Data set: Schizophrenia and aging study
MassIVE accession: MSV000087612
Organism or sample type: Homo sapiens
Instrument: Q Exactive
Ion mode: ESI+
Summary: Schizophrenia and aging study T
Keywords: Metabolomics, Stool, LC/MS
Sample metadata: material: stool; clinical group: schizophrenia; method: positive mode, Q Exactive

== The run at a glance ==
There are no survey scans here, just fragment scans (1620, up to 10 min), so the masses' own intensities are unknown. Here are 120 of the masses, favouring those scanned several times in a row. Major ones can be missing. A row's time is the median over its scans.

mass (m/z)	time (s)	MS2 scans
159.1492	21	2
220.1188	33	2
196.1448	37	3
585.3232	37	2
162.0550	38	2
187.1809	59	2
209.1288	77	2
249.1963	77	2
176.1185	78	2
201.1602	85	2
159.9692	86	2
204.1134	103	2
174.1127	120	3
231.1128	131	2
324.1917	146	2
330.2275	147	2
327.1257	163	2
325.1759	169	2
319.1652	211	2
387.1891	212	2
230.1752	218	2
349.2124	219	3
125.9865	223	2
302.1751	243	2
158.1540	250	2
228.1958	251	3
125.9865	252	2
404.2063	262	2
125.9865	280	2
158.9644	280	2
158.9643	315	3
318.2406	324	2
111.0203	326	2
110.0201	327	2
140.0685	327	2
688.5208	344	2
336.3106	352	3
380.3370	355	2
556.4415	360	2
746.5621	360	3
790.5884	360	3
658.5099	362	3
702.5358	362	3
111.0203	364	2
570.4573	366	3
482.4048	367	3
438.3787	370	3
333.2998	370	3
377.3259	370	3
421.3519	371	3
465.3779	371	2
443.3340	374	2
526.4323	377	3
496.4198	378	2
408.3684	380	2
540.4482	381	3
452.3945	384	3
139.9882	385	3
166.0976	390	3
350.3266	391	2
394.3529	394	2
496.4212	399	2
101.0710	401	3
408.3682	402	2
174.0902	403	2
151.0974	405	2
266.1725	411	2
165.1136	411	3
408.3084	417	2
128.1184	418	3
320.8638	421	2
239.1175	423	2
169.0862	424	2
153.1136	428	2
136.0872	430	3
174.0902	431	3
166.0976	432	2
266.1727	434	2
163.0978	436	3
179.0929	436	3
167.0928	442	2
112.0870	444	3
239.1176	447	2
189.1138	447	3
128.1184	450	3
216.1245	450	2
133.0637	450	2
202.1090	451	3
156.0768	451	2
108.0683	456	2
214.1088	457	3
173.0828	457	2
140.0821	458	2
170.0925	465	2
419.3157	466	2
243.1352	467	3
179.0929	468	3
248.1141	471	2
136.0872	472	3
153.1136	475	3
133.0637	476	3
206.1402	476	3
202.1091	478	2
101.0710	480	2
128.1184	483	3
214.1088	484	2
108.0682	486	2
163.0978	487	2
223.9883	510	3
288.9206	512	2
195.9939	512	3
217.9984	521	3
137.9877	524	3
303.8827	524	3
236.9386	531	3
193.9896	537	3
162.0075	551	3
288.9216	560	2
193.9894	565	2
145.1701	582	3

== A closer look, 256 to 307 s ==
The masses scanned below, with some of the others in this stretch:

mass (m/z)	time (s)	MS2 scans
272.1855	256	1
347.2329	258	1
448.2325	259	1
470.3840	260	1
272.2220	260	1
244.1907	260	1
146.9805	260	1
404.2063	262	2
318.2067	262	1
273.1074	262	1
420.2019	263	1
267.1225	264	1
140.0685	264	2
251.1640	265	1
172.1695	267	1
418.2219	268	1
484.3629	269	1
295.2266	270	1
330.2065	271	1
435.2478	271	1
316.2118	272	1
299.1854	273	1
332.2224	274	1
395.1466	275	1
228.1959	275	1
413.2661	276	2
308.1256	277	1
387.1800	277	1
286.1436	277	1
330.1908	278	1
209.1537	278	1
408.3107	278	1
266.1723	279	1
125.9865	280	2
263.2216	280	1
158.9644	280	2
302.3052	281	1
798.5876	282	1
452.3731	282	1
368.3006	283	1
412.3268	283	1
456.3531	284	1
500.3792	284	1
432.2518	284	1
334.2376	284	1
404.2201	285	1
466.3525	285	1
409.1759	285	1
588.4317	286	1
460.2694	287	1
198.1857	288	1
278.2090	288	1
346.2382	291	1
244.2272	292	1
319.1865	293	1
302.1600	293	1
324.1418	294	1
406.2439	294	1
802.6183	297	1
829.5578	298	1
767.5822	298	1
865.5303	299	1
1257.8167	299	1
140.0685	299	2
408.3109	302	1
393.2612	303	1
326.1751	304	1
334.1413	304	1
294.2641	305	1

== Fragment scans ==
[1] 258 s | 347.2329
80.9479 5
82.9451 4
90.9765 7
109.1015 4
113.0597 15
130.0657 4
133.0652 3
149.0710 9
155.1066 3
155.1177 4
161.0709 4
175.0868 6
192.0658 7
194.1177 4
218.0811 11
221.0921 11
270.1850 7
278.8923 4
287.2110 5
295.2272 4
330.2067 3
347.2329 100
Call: C20H31N2O3+; most likely C20H30N2O3 as [M+H]+. No structure assigned. Estimated probability 0.81.
Fragment ions:
m/z 109.1015 C8H13+
m/z 113.0597 C6H9O2+
m/z 130.0657 C9H8N+
m/z 133.0652 C9H9O+
m/z 149.0710 C8H9N2O+ (loss of C12H22O2)
m/z 155.1066 C9H15O2+ (loss of C11H16N2O)
m/z 155.1177 C8H15N2O+ (loss of C12H16O2)
m/z 161.0709 C9H9N2O+ (loss of C11H22O2)
m/z 175.0868 C10H11N2O+ (loss of C10H20O2)
m/z 192.0658 C10H10NO3+ (loss of C10H21N)
m/z 194.1177 C11H16NO2+ (loss of C9H15NO)
m/z 218.0811 C12H12NO3+ (loss of C8H19N)
m/z 221.0921 C11H13N2O3+ (loss of C9H18)
m/z 270.1850 C18H24NO+ (loss of C2H7NO2)
m/z 287.2110 C18H27N2O+ (loss of C2H4O2)
m/z 330.2067 C20H28NO3+ (loss of NH3)
m/z 347.2329 precursor

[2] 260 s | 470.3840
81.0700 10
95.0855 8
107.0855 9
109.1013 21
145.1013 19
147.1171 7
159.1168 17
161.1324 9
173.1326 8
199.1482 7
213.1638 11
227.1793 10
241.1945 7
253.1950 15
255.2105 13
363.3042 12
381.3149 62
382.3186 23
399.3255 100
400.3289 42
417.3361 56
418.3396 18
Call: C27H52NO5+; most likely C27H48O5 as [M+NH4]+. No structure assigned. Estimated probability 0.99. Class: Steroids and steroid derivatives.
Fragment ions:
m/z 81.0700 C6H9+
m/z 95.0855 C7H11+
m/z 107.0855 C8H11+
m/z 109.1013 C8H13+
m/z 145.1013 C11H13+
m/z 147.1171 C11H15+
m/z 159.1168 C12H15+
m/z 161.1324 C12H17+
m/z 173.1326 C13H17+
m/z 199.1482 C15H19+
m/z 213.1638 C16H21+
m/z 227.1793 C17H23+
m/z 241.1945 C18H25+
m/z 253.1950 C19H25+
m/z 255.2105 C19H27+
m/z 381.3149 C27H41O+
m/z 399.3255 C27H43O2+
m/z 417.3361 C27H45O3+ (loss of 2 H2O + NH3)
Chance of each structure for C27H48O5 [M+NH4]+:
5beta-Bufol, CC(CCCC(C)(O)CO)C1CCC2C3C(O)CC4CC(O)CCC4(C)C3CC(O)C12C, p=0.14
5b-Cholestane-3a,7a,12a,24,25-pentol, CC(CCC(O)C(C)(C)O)C1CCC2C3C(O)CC4CC(O)CCC4(C)C3CC(O)C12C, p=0.08
5b-Cholestane-3a,7a,12a,23R,25-pentol, CC(CC(O)CC(C)(C)O)C1CCC2C3C(O)CC4CC(O)CCC4(C)C3CC(O)C12C, p=0.05
5beta-cholestane-3alpha,7alpha,12alpha,24,26-pentol, CC(CO)C(O)CCC(C)C1CCC2C3C(O)CC4CC(O)CCC4(C)C3CC(O)C12C, p=0.04
other, p=0.69

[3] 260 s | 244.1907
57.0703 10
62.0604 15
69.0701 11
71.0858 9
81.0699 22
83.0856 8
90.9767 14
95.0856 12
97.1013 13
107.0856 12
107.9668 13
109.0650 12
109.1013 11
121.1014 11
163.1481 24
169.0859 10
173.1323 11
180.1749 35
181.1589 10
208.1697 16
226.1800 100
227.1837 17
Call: C13H26NO3+; most likely C13H25NO3 as [M+H]+. No structure assigned. Estimated probability 0.94. Class: Fatty Acyls.
Fragment ions:
m/z 57.0703 C4H9+ (loss of C9H17NO3)
m/z 62.0604 C2H8NO+ (loss of C11H18O2)
m/z 69.0701 C5H9+ (loss of C8H17NO3)
m/z 71.0858 C5H11+ (loss of C8H15NO3)
m/z 81.0699 C6H9+ (loss of C7H17NO3)
m/z 83.0856 C6H11+ (loss of C7H15NO3)
m/z 95.0856 C7H11+ (loss of C6H15NO3)
m/z 97.1013 C7H13+ (loss of C6H13NO3)
m/z 107.0856 C8H11+
m/z 109.0650 C7H9O+
m/z 109.1013 C8H13+ (loss of C5H13NO3)
m/z 121.1014 C9H13+
m/z 163.1481 C12H19+
m/z 173.1323 C13H17+
m/z 180.1749 C12H22N+ (loss of CH2O2 + H2O)
m/z 181.1589 C12H21O+ (loss of CH5NO2)
m/z 208.1697 C13H22NO+ (loss of 2 H2O)
m/z 226.1800 C13H24NO2+ (loss of H2O)
Chance of each structure for C13H25NO3 [M+H]+:
13-amino-13-oxotridecanoic acid, NC(=O)CCCCCCCCCCCC(=O)O (in silico), p=0.21
other, p=0.79

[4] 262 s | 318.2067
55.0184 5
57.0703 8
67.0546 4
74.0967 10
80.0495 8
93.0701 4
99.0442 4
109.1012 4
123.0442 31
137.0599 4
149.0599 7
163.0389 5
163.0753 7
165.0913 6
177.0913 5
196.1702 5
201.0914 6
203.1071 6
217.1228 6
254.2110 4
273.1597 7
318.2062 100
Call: The ion is C19H28NO3+. Estimated probability 1.00. Class: Phenols.
Fragment ions:
m/z 55.0184 C3H3O+
m/z 57.0703 C4H9+
m/z 67.0546 C5H7+
m/z 74.0967 C4H12N+
m/z 80.0495 C5H6N+
m/z 93.0701 C7H9+
m/z 99.0442 C5H7O2+
m/z 109.1012 C8H13+
m/z 123.0442 C7H7O2+ (loss of C12H21NO)
m/z 137.0599 C8H9O2+ (loss of C11H19NO)
m/z 149.0599 C9H9O2+ (loss of C10H19NO)
m/z 163.0389 C9H7O3+ (loss of C10H21N)
m/z 163.0753 C10H11O2+ (loss of C9H17NO)
m/z 165.0913 C10H13O2+ (loss of C9H15NO)
m/z 177.0913 C11H13O2+ (loss of C8H15NO)
m/z 196.1702 C12H22NO+ (loss of C7H6O2)
m/z 201.0914 C13H13O2+ (loss of C6H15NO)
m/z 203.1071 C13H15O2+ (loss of C6H13NO)
m/z 217.1228 C14H17O2+ (loss of C5H11NO)
m/z 318.2062 precursor

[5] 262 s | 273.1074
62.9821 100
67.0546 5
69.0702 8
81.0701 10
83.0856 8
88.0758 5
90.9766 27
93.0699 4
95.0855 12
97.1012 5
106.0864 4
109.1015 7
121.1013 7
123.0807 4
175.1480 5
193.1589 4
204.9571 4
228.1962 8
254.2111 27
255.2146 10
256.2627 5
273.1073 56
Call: By mass alone: 121.1013 C9H13+, 95.0855 C7H11+, 83.0856 C6H11+, 81.0701 C6H9+, 69.0702 C5H9+, 67.0546 C5H7+. No confident formula. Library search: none.

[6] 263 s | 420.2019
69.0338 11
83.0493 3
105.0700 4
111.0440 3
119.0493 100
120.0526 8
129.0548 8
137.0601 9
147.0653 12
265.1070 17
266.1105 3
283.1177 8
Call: C22H30NO7+; most likely C22H26O7 as [M+NH4]+. No structure assigned. Estimated probability 0.98. Class: Benzene and substituted derivatives.
Fragment ions:
m/z 69.0338 C4H5O+
m/z 119.0493 C8H7O+
m/z 129.0548 C6H9O3+
m/z 137.0601 C8H9O2+
m/z 147.0653 C6H11O4+
m/z 265.1070 C14H17O5+ (loss of C8H13NO2)
m/z 283.1177 C14H19O6+ (loss of C8H11NO)

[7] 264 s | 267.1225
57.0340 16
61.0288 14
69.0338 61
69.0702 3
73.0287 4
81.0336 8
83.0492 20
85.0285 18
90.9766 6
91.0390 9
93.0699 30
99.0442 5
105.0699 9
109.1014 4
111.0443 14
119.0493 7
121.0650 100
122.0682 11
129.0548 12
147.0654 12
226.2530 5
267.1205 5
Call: The ion is C14H19O5+. Estimated probability 1.00.
Fragment ions:
m/z 57.0340 C3H5O+
m/z 61.0288 C2H5O2+
m/z 69.0338 C4H5O+ (loss of C10H14O4)
m/z 81.0336 C5H5O+ (loss of C9H14O4)
m/z 83.0492 C5H7O+ (loss of C9H12O4)
m/z 85.0285 C4H5O2+ (loss of C10H14O3)
m/z 91.0390 C3H7O3+ (loss of C11H12O2)
m/z 93.0699 C7H9+ (loss of C7H10O5)
m/z 99.0442 C5H7O2+ (loss of C9H12O3)
m/z 105.0699 C8H9+ (loss of C6H10O5)
m/z 109.1014 C8H13+ (loss of C6H6O5)
m/z 111.0443 C6H7O2+ (loss of C8H12O3)
m/z 119.0493 C8H7O+ (loss of C6H12O4)
m/z 121.0650 C8H9O+ (loss of C6H10O4)
m/z 129.0548 C6H9O3+ (loss of C8H10O2)
m/z 147.0654 C6H11O4+ (loss of C8H8O)
m/z 267.1205 precursor
Chance of each structure for C14H20O6 [M+H-H2O]+:
Cc1ccc(C2OC(CO)C(O)C(C(O)CO)O2)cc1, p=0.06
Cc1ccc(C2OCC(O)C(C(O)C(O)CO)O2)cc1, p=0.06
other, p=0.88

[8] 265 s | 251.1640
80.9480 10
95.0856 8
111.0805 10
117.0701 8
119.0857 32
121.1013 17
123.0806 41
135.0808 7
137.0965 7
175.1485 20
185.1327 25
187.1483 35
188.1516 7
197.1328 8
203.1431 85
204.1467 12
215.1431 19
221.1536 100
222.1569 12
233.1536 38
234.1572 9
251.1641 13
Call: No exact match. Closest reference: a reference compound, CC(C(=O)O)=C1CCC2(C)CCC(O)C(C)C2C1=O ([M+H]+ 267.1591), shifted by -15.9949 (-O). 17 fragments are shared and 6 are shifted. Ion C15H23O3+, neutral C15H22O3. The scaffold is a hypothesis.
Fragment ions:
m/z 95.0856 C7H11+ (loss of C8H12O3)
m/z 111.0805 C7H11O+ (loss of C8H12O2)
m/z 119.0857 C9H11+ (loss of C6H12O3)
m/z 121.1013 C9H13+ (loss of C6H10O3)
m/z 123.0806 C8H11O+ (loss of C7H12O2)
m/z 137.0965 C9H13O+ (loss of C6H10O2)
m/z 175.1485 C13H19+ (loss of C2H4O3)
m/z 185.1327 C14H17+
m/z 187.1483 C14H19+ (loss of CH2O2 + H2O)
m/z 203.1431 C14H19O+ (loss of CH4O2)
m/z 215.1431 C15H19O+ (loss of 2 H2O)
m/z 221.1536 C14H21O2+ (loss of CH2O)
m/z 233.1536 C15H21O2+ (loss of H2O)
m/z 251.1641 precursor

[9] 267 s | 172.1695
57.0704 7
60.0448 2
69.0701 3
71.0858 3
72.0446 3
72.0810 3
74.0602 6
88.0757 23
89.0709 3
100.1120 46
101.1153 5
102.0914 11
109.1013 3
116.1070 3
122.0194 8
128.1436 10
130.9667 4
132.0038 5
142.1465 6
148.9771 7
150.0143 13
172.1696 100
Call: C10H22NO+; most likely C10H21NO as [M+H]+. No structure assigned. Estimated probability 0.96.
Fragment ions:
m/z 57.0704 C4H9+ (loss of C6H13NO)
m/z 60.0448 C2H6NO+ (loss of C8H16)
m/z 69.0701 C5H9+ (loss of C5H13NO)
m/z 71.0858 C5H11+ (loss of C5H11NO)
m/z 72.0446 C3H6NO+ (loss of C7H16)
m/z 72.0810 C4H10N+ (loss of C6H12O)
m/z 74.0602 C3H8NO+ (loss of C7H14)
m/z 88.0757 C4H10NO+ (loss of C6H12)
m/z 100.1120 C6H14N+ (loss of C4H8O)
m/z 102.0914 C5H12NO+ (loss of C5H10)
m/z 109.1013 C8H13+
m/z 116.1070 C6H14NO+ (loss of C4H8)
m/z 128.1436 C8H18N+ (loss of C2H4O)
m/z 172.1696 precursor
Chance of each structure for C10H21NO [M+H]+:
N,N-Dimethyloctanamide, CCCCCCCC(=O)N(C)C, p=0.08
N-pentylpentanamide, CCCCCNC(=O)CCCC, p=0.05
Decanamide, CCCCCCCCCC(N)=O, p=0.05
other, p=0.82

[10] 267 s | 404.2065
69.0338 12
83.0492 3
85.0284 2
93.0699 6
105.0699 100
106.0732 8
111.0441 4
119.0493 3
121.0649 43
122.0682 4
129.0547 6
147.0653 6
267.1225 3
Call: C22H30NO6+; most likely C22H26O6 as [M+NH4]+. No structure assigned. Estimated probability 0.98.
Fragment ions:
m/z 69.0338 C4H5O+
m/z 93.0699 C7H9+
m/z 105.0699 C8H9+
m/z 121.0649 C8H9O+
m/z 129.0547 C6H9O3+
m/z 147.0653 C6H11O4+
Chance of each structure for C22H26O6 [M+NH4]+:
Cc1ccc(C2OC3COC(c4ccc(C)cc4)OC3C(C(O)CO)O2)cc1, p=0.47
Cc1ccc(C2OCC(C(O)C(O)C3COC(c4ccc(C)cc4)O3)O2)cc1, p=0.09
Cc1ccccc1C1OC2COC(c3ccccc3C)OC2C(C(O)CO)O1, p=0.04
Cc1ccc(C2OCC(C3OC(c4ccc(C)cc4)OC3C(O)CO)O2)cc1, p=0.03
other, p=0.37

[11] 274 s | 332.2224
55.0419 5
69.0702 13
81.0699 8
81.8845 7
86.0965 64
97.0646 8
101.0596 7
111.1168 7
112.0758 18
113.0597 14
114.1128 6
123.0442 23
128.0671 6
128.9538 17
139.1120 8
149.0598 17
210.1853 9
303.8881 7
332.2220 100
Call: The ion is C20H30NO3+. Estimated probability 0.96.
Fragment ions:
m/z 69.0702 C5H9+
m/z 81.0699 C6H9+
m/z 86.0965 C5H12N+
m/z 97.0646 C6H9O+
m/z 101.0596 C5H9O2+
m/z 111.1168 C8H15+
m/z 112.0758 C6H10NO+
m/z 113.0597 C6H9O2+
m/z 123.0442 C7H7O2+
m/z 139.1120 C9H15O+ (loss of C11H15NO2)
m/z 149.0598 C9H9O2+ (loss of C11H21NO)
m/z 210.1853 C13H24NO+ (loss of C7H6O2)
m/z 332.2220 precursor

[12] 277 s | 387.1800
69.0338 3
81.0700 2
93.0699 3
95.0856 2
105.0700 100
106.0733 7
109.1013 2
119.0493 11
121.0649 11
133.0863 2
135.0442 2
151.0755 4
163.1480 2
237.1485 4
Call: C22H27O6+; most likely C22H26O6 as [M+H]+. No structure assigned. Estimated probability 0.89.
Fragment ions:
m/z 105.0700 C8H9+
m/z 119.0493 C8H7O+
m/z 121.0649 C8H9O+
m/z 151.0755 C9H11O2+
Chance of each structure for C22H26O6 [M+H]+:
Cc1ccc(C2OC3COC(c4ccc(C)cc4)OC3C(C(O)CO)O2)cc1, p=0.51
Cc1ccc(C2OCC(C3OC(c4ccc(C)cc4)OC3C(O)CO)O2)cc1, p=0.05
Cc1ccc(C2OCC(C(O)C(O)C3COC(c4ccc(C)cc4)O3)O2)cc1, p=0.04
other, p=0.40

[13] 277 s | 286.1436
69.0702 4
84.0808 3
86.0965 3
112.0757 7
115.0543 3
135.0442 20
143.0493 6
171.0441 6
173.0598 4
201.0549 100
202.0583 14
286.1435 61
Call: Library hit: Piperine; C17H19NO3; [M+H]+; O=C(C=CC=Cc1ccc2c(c1)OCO2)N1CCCCC1. Class: Alkaloids and derivatives.
Fragment ions:
m/z 69.0702 C5H9+
m/z 84.0808 C5H10N+ tetrahydropyridinium (piperidine type)
m/z 86.0965 C5H12N+
m/z 112.0757 C6H10NO+ (loss of C11H10O2)
m/z 115.0543 C9H7+ (loss of C8H13NO3)
m/z 135.0442 C8H7O2+ (loss of C9H13NO)
m/z 143.0493 C10H7O+ (loss of C7H13NO2)
m/z 171.0441 C11H7O2+ (loss of C6H13NO)
m/z 173.0598 C11H9O2+ (loss of C6H11NO)
m/z 201.0549 C12H9O3+ (loss of C5H11N)
m/z 286.1435 precursor

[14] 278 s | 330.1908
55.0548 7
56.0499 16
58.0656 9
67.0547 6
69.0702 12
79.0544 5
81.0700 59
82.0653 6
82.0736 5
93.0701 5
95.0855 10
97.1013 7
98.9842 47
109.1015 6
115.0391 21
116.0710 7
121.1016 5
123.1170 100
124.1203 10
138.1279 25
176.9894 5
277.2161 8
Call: C16H28NO6+; most likely C16H27NO6 as [M+H]+. No structure assigned. Estimated probability 0.96. Class: Fatty Acyls.
Fragment ions:
m/z 55.0548 C4H7+
m/z 56.0499 C3H6N+
m/z 58.0656 C3H8N+
m/z 67.0547 C5H7+
m/z 69.0702 C5H9+
m/z 79.0544 C6H7+
m/z 81.0700 C6H9+
m/z 82.0653 C5H8N+
m/z 93.0701 C7H9+
m/z 95.0855 C7H11+
m/z 97.1013 C7H13+
m/z 109.1015 C8H13+
m/z 115.0391 C5H7O3+
m/z 116.0710 C5H10NO2+
m/z 121.1016 C9H13+
m/z 123.1170 C9H15+
m/z 138.1279 C9H16N+ (loss of C7H12O6)

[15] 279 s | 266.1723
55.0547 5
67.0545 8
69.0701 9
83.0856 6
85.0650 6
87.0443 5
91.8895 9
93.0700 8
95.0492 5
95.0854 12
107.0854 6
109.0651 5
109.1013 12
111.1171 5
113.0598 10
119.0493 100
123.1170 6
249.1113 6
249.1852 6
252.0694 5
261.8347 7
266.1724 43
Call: Tentative composition C13H25NNaO3+. This ion alone may not settle the call. Estimated probability 0.59.
Fragment ions:
m/z 55.0547 C4H7+
m/z 67.0545 C5H7+ (loss of C8H18NNaO3)
m/z 69.0701 C5H9+ (loss of C8H16NNaO3)
m/z 83.0856 C6H11+ (loss of C7H14NNaO3)
m/z 85.0650 C5H9O+ (loss of C8H16NNaO2)
m/z 87.0443 C4H7O2+ (loss of C9H18NNaO)
m/z 93.0700 C7H9+
m/z 95.0492 C6H7O+
m/z 95.0854 C7H11+ (loss of C6H14NNaO3)
m/z 107.0854 C8H11+
m/z 109.0651 C7H9O+
m/z 109.1013 C8H13+ (loss of C5H12NNaO3)
m/z 111.1171 C8H15+ (loss of C5H10NNaO3)
m/z 113.0598 C6H9O2+ (loss of C7H16NNaO)
m/z 119.0493 C8H7O+
m/z 123.1170 C9H15+ (loss of C4H10NNaO3)
m/z 266.1724 precursor

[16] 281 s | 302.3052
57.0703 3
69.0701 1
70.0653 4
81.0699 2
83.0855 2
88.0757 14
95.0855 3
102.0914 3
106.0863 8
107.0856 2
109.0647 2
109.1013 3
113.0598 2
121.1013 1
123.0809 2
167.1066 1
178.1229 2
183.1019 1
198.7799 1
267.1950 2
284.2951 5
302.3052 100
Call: The ion is C18H40NO2+. Estimated probability 1.00.
Fragment ions:
m/z 57.0703 C4H9+
m/z 69.0701 C5H9+
m/z 81.0699 C6H9+
m/z 83.0855 C6H11+
m/z 95.0855 C7H11+
m/z 107.0856 C8H11+
m/z 109.1013 C8H13+
m/z 121.1013 C9H13+
m/z 284.2951 C18H38NO+ (loss of H2O)
m/z 302.3052 precursor

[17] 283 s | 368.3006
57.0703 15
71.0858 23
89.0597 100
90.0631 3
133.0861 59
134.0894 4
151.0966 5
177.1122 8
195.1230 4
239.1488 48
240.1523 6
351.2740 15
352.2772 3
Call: C18H42NO6+; most likely C18H38O6 as [M+NH4]+. No structure assigned. Estimated probability 0.98. Class: Organooxygen compounds.
Fragment ions:
m/z 57.0703 C4H9+
m/z 71.0858 C5H11+
m/z 89.0597 C4H9O2+
m/z 133.0861 C6H13O3+
m/z 151.0966 C6H15O4+
m/z 177.1122 C8H17O4+
m/z 239.1488 C10H23O6+ (loss of C8H19N)
m/z 351.2740 C18H39O6+ (loss of NH3)
Chance of each structure for C18H38O6 [M+NH4]+:
3,6,9,12,15-Pentaoxatricosan-1-ol, CCCCCCCCOCCOCCOCCOCCOCCO, p=0.29
CCC(C)CCCCOCCOCCOCCOCCOCCO, p=0.11
other, p=0.60

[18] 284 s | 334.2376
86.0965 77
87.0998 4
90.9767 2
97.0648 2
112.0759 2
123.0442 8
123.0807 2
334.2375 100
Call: C20H32NO3+; most likely C20H31NO3 as [M+H]+. No structure assigned. Estimated probability 0.94. Class: Piperidines.
Fragment ions:
m/z 86.0965 C5H12N+
m/z 123.0442 C7H7O2+
m/z 334.2375 precursor
Chance of each structure for C20H31NO3 [M+H]+:
O=C(CCCCCCCCc1ccc(O)c(O)c1)N1CCCCC1 (in silico), p=0.22
other, p=0.78

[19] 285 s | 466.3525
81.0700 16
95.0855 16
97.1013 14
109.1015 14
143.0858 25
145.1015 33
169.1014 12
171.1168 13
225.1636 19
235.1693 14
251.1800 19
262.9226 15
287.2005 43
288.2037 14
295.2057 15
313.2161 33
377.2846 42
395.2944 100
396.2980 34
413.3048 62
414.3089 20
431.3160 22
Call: C27H48NO5+; most likely C27H44O5 as [M+NH4]+. No structure assigned. Estimated probability 0.95. Class: Steroids and steroid derivatives.
Fragment ions:
m/z 81.0700 C6H9+
m/z 95.0855 C7H11+
m/z 97.1013 C7H13+
m/z 109.1015 C8H13+
m/z 143.0858 C11H11+
m/z 145.1015 C11H13+
m/z 169.1014 C13H13+
m/z 171.1168 C13H15+
m/z 225.1636 C17H21+
m/z 235.1693 C15H23O2+
m/z 251.1800 C19H23+
m/z 377.2846 C27H37O+
m/z 395.2944 C27H39O2+
m/z 413.3048 C27H41O3+ (loss of 2 H2O + NH3)
m/z 431.3160 C27H43O4+ (loss of H2O + NH3)
Chance of each structure for C27H44O5 [M+NH4]+:
3alpha,12alpha-Dihydroxy-7-oxo-5beta-cholestan-26-oic acid, CC(CCCC(C)C1CCC2C3C(=O)CC4CC(O)CCC4(C)C3CC(O)C12C)C(=O)O, p=0.15
CC1(C)CCC(C(C)(O)C2CCC3(O)C4=CCC5CC(O)C(O)CC5(C)C4CCC23C)O1, p=0.04
other, p=0.81

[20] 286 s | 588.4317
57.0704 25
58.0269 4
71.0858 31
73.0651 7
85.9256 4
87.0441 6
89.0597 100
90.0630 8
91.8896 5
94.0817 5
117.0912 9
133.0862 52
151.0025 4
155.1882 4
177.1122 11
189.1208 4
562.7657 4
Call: C28H62NO11+; most likely C28H58O11 as [M+NH4]+. No structure assigned. Estimated probability 0.98. Class: Organooxygen compounds.
Fragment ions:
m/z 57.0704 C4H9+
m/z 71.0858 C5H11+
m/z 73.0651 C4H9O+
m/z 87.0441 C4H7O2+
m/z 89.0597 C4H9O2+
m/z 117.0912 C6H13O2+
m/z 133.0862 C6H13O3+
m/z 177.1122 C8H17O4+
Chance of each structure for C28H58O11 [M+NH4]+:
CCCCCCCCOCCOCCOCCOCCOCCOCCOCCOCCOCCOCCO, p=0.50
CCCCC(CC)COCCOCCOCCOCCOCCOCCOCCOCCOCCOCCO, p=0.06
other, p=0.44

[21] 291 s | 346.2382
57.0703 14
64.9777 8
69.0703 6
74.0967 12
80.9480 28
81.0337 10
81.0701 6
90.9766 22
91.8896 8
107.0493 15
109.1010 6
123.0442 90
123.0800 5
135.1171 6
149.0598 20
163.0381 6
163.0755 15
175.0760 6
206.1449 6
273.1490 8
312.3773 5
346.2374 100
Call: C21H32NO3+; most likely C21H31NO3 as [M+H]+. No structure assigned. Estimated probability 0.90. Class: Phenols.
Fragment ions:
m/z 57.0703 C4H9+
m/z 69.0703 C5H9+
m/z 74.0967 C4H12N+
m/z 81.0337 C5H5O+
m/z 81.0701 C6H9+
m/z 107.0493 C7H7O+
m/z 109.1010 C8H13+
m/z 123.0442 C7H7O2+
m/z 123.0800 C8H11O+
m/z 135.1171 C10H15+
m/z 149.0598 C9H9O2+ (loss of C12H23NO)
m/z 163.0755 C10H11O2+ (loss of C11H21NO)
m/z 175.0760 C11H11O2+ (loss of C10H21NO)
m/z 273.1490 C17H21O3+ (loss of C4H11N)
m/z 346.2374 precursor
Chance of each structure for C21H31NO3 [M+H]+:
CC(C)CNC(=O)C=CC=CCCCCCCc1ccc(O)c(O)c1 (in silico), p=0.21
other, p=0.79

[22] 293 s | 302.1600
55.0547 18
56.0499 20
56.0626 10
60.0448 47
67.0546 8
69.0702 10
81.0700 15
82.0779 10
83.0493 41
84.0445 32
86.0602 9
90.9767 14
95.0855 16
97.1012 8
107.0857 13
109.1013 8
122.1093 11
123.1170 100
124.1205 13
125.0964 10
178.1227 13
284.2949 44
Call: The ion is C14H24NO6+. Estimated probability 0.96.
Fragment ions:
m/z 55.0547 C4H7+
m/z 56.0499 C3H6N+
m/z 60.0448 C2H6NO+
m/z 67.0546 C5H7+
m/z 69.0702 C5H9+
m/z 81.0700 C6H9+
m/z 83.0493 C5H7O+
m/z 84.0445 C4H6NO+
m/z 86.0602 C4H8NO+
m/z 95.0855 C7H11+
m/z 97.1012 C7H13+
m/z 107.0857 C8H11+ (loss of C6H13NO6)
m/z 109.1013 C8H13+ (loss of C6H11NO6)
m/z 123.1170 C9H15+ (loss of C5H9NO6)
m/z 125.0964 C8H13O+ (loss of C6H11NO5)
m/z 178.1227 C11H16NO+ (loss of C3H8O5)

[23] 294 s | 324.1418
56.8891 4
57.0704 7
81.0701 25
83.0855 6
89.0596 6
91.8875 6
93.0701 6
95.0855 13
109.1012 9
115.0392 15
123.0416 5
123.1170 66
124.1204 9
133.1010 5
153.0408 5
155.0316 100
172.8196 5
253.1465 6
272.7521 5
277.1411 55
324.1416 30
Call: C14H23NNaO6+; most likely C14H23NO6 as [M+Na]+. No structure assigned. Estimated probability 0.94. Class: Fatty Acyls.
Fragment ions:
m/z 57.0704 C4H9+
m/z 81.0701 C6H9+
m/z 83.0855 C6H11+
m/z 89.0596 C4H9O2+
m/z 93.0701 C7H9+
m/z 95.0855 C7H11+
m/z 109.1012 C8H13+
m/z 115.0392 C5H7O3+
m/z 123.0416 C5H8NaO2+
m/z 123.1170 C9H15+
m/z 133.1010 C10H13+ (loss of C4H10NNaO6)
m/z 155.0316 C5H8NaO4+ (loss of C9H15NO2)
m/z 324.1416 precursor

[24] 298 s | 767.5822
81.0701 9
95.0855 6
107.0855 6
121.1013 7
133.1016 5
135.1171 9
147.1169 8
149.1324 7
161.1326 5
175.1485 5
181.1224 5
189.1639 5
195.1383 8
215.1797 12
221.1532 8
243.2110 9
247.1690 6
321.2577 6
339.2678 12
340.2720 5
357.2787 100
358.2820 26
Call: [M+H]+ of C48H78O7; a weak lead is CC(CCC(=O)OC1CCC2(C)C(CCC3C2CC(O)C2(C)C(C(C)CCC(=O)O)CCC32)C1)C1CCC2C3CCC4CC(O)CCC4(C)C3CC(O)C12C or something close to it. Estimated probability 0.51. Class: Steroids and steroid derivatives.
Fragment ions:
m/z 81.0701 C6H9+
m/z 95.0855 C7H11+
m/z 107.0855 C8H11+
m/z 121.1013 C9H13+
m/z 133.1016 C10H13+
m/z 135.1171 C10H15+
m/z 147.1169 C11H15+
m/z 149.1324 C11H17+
m/z 161.1326 C12H17+
m/z 175.1485 C13H19+
m/z 181.1224 C11H17O2+
m/z 189.1639 C14H21+
m/z 195.1383 C12H19O2+
m/z 215.1797 C16H23+
m/z 221.1532 C14H21O2+
m/z 243.2110 C18H27+
m/z 247.1690 C16H23O2+
m/z 321.2577 C24H33+
m/z 339.2678 C24H35O+
m/z 357.2787 C24H37O2+

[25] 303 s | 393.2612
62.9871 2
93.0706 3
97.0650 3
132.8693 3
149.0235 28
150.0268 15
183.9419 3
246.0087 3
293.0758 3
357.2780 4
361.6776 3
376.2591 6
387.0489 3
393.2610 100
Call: The ion is C21H38NaO5+. This ion alone may not settle the call.

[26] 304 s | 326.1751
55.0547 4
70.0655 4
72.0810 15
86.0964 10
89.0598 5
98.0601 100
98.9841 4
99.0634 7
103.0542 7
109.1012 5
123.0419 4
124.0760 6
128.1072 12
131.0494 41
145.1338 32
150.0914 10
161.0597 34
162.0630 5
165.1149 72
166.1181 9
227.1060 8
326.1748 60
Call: [M+H]+ of C20H23NO3; best candidate, uncertain: O=C(C=CC=CCCC=Cc1ccc2c(c1)OCO2)N1CCCC1. Estimated probability 0.70. Class: Benzodioxoles.
Fragment ions:
m/z 55.0547 C4H7+
m/z 70.0655 C4H8N+
m/z 72.0810 C4H10N+
m/z 86.0964 C5H12N+
m/z 98.0601 C5H8NO+
m/z 103.0542 C8H7+
m/z 109.1012 C8H13+
m/z 124.0760 C7H10NO+
m/z 128.1072 C7H14NO+ (loss of C13H10O2)
m/z 131.0494 C9H7O+ (loss of C11H17NO2)
m/z 150.0914 C9H12NO+ (loss of C11H12O2)
m/z 161.0597 C10H9O2+ (loss of C10H15NO)
m/z 165.1149 C10H15NO+•
m/z 227.1060 C15H15O2+ (loss of C5H9NO)
m/z 326.1748 precursor
Chance of each structure for C20H23NO3 [M+H]+:
O=C(C=CC=CCCC=Cc1ccc2c(c1)OCO2)N1CCCC1, p=0.70
other, p=0.30

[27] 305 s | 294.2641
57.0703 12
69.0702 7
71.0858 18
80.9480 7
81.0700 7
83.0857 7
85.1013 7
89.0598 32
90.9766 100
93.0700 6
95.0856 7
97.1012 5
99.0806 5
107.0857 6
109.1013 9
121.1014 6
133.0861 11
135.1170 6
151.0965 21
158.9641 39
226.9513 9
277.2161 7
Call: C15H36NO4+; most likely C15H32O4 as [M+NH4]+. No structure assigned. Some main peaks are unassigned, so the spectrum may be mixed.

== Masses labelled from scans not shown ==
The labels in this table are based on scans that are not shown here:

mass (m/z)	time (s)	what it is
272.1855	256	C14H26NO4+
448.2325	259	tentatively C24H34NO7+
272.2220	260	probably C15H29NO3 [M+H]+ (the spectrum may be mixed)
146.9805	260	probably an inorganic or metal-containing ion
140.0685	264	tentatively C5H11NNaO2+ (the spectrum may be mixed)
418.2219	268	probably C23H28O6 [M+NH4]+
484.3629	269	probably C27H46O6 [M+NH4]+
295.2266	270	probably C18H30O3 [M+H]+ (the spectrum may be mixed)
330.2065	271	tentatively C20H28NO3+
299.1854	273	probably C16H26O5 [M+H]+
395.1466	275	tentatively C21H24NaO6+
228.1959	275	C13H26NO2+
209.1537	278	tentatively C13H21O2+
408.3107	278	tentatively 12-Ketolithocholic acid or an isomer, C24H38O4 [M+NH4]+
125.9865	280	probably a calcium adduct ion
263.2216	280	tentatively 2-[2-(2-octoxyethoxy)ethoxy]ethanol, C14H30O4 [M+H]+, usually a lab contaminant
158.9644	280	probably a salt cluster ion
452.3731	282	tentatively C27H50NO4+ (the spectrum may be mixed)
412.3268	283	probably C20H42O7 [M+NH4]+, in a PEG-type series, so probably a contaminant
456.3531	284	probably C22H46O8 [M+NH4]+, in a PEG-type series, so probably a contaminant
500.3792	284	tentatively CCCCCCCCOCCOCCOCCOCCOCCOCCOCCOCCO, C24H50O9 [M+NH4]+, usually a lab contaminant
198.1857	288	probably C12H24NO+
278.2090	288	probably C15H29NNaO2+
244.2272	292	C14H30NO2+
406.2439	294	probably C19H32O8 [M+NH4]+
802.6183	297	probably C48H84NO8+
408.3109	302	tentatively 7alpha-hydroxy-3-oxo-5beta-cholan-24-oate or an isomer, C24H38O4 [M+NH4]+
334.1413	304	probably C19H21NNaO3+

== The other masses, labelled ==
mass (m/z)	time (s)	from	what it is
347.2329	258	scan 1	probably C20H30N2O3 [M+H]+
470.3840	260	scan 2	probably C27H48O5 [M+NH4]+
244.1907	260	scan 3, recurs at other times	probably C13H25NO3 [M+H]+ (perhaps background, or a peak's tail)
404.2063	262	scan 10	probably C22H26O6 [M+NH4]+
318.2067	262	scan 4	C19H28NO3+
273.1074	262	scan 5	unlabelled
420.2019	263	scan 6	probably C22H26O7 [M+NH4]+
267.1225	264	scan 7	C14H19O5+
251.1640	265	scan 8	probably C15H22O3 [M+H]+
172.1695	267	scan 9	probably C10H21NO [M+H]+
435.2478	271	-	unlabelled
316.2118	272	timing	probably [M+NH4]+ of the molecule that gives 299.1854 (C16H26O5)
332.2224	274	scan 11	C20H30NO3+
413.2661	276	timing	probably [M+Na]+ of the molecule that gives 408.3107 (tentatively 12-Ketolithocholic acid or an isomer)
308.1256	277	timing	probably [M+Na]+ of the molecule that gives 286.1436 (putatively Piperine)
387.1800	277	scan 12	probably C22H26O6 [M+H]+
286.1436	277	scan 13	putatively Piperine, C17H19NO3 [M+H]+
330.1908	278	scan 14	probably C16H27NO6 [M+H]+
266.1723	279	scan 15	tentatively C13H25NNaO3+
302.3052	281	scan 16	C18H40NO2+
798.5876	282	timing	probably [2M+NH4]+ of the molecule that gives 408.3107 (tentatively 12-Ketolithocholic acid or an isomer)
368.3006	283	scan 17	probably C18H38O6 [M+NH4]+, in a PEG-type series, so probably a contaminant
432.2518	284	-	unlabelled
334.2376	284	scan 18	probably C20H31NO3 [M+H]+
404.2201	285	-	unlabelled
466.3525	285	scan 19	probably C27H44O5 [M+NH4]+
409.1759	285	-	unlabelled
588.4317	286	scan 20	probably C28H58O11 [M+NH4]+, in a PEG-type series, so probably a contaminant
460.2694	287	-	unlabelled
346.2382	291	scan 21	probably C21H31NO3 [M+H]+
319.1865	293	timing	probably [M+NH4]+ of the molecule that gives 324.1418 (C14H23NO6)
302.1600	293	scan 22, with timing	probably [M+H]+ of the molecule that gives 324.1418 (C14H23NO6)
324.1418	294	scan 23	probably C14H23NO6 [M+Na]+
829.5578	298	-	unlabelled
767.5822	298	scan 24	tentatively CC(CCC(=O)OC1CCC2(C)C(CCC3C2CC(O)C2(C)C(C(C)CCC(=O)O)CCC32)C1)C1CCC2C3CCC4CC(O)CCC4(C)C3CC(O)C12C or an isomer, C48H78O7 [M+H]+
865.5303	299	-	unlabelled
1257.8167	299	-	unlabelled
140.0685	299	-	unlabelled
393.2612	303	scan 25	probably C21H38NaO5+
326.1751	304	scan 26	tentatively O=C(C=CC=CCCC=Cc1ccc2c(c1)OCO2)N1CCCC1, C20H23NO3 [M+H]+
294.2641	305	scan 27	probably C15H32O4 [M+NH4]+ (the spectrum may be mixed)

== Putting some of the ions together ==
- At 273 s, 2 masses probably come from one molecule, C16H26O5: 299.1854 [M+H]+ and 316.2118 [M+NH4]+.
- At 277 s, 2 masses probably come from one molecule, putatively Piperine (C17H19NO3): 286.1436 [M+H]+ and 308.1256 [M+Na]+.
- At 278 s, 3 masses probably come from one molecule, tentatively 12-Ketolithocholic acid or an isomer (C24H38O4): 408.3107 [M+NH4]+, 413.2661 [M+Na]+ and 798.5876 [2M+NH4]+.
- At 294 s, 3 masses probably come from one molecule, C14H23NO6: 324.1418 [M+Na]+, 302.1600 [M+H]+ and 319.1865 [M+NH4]+.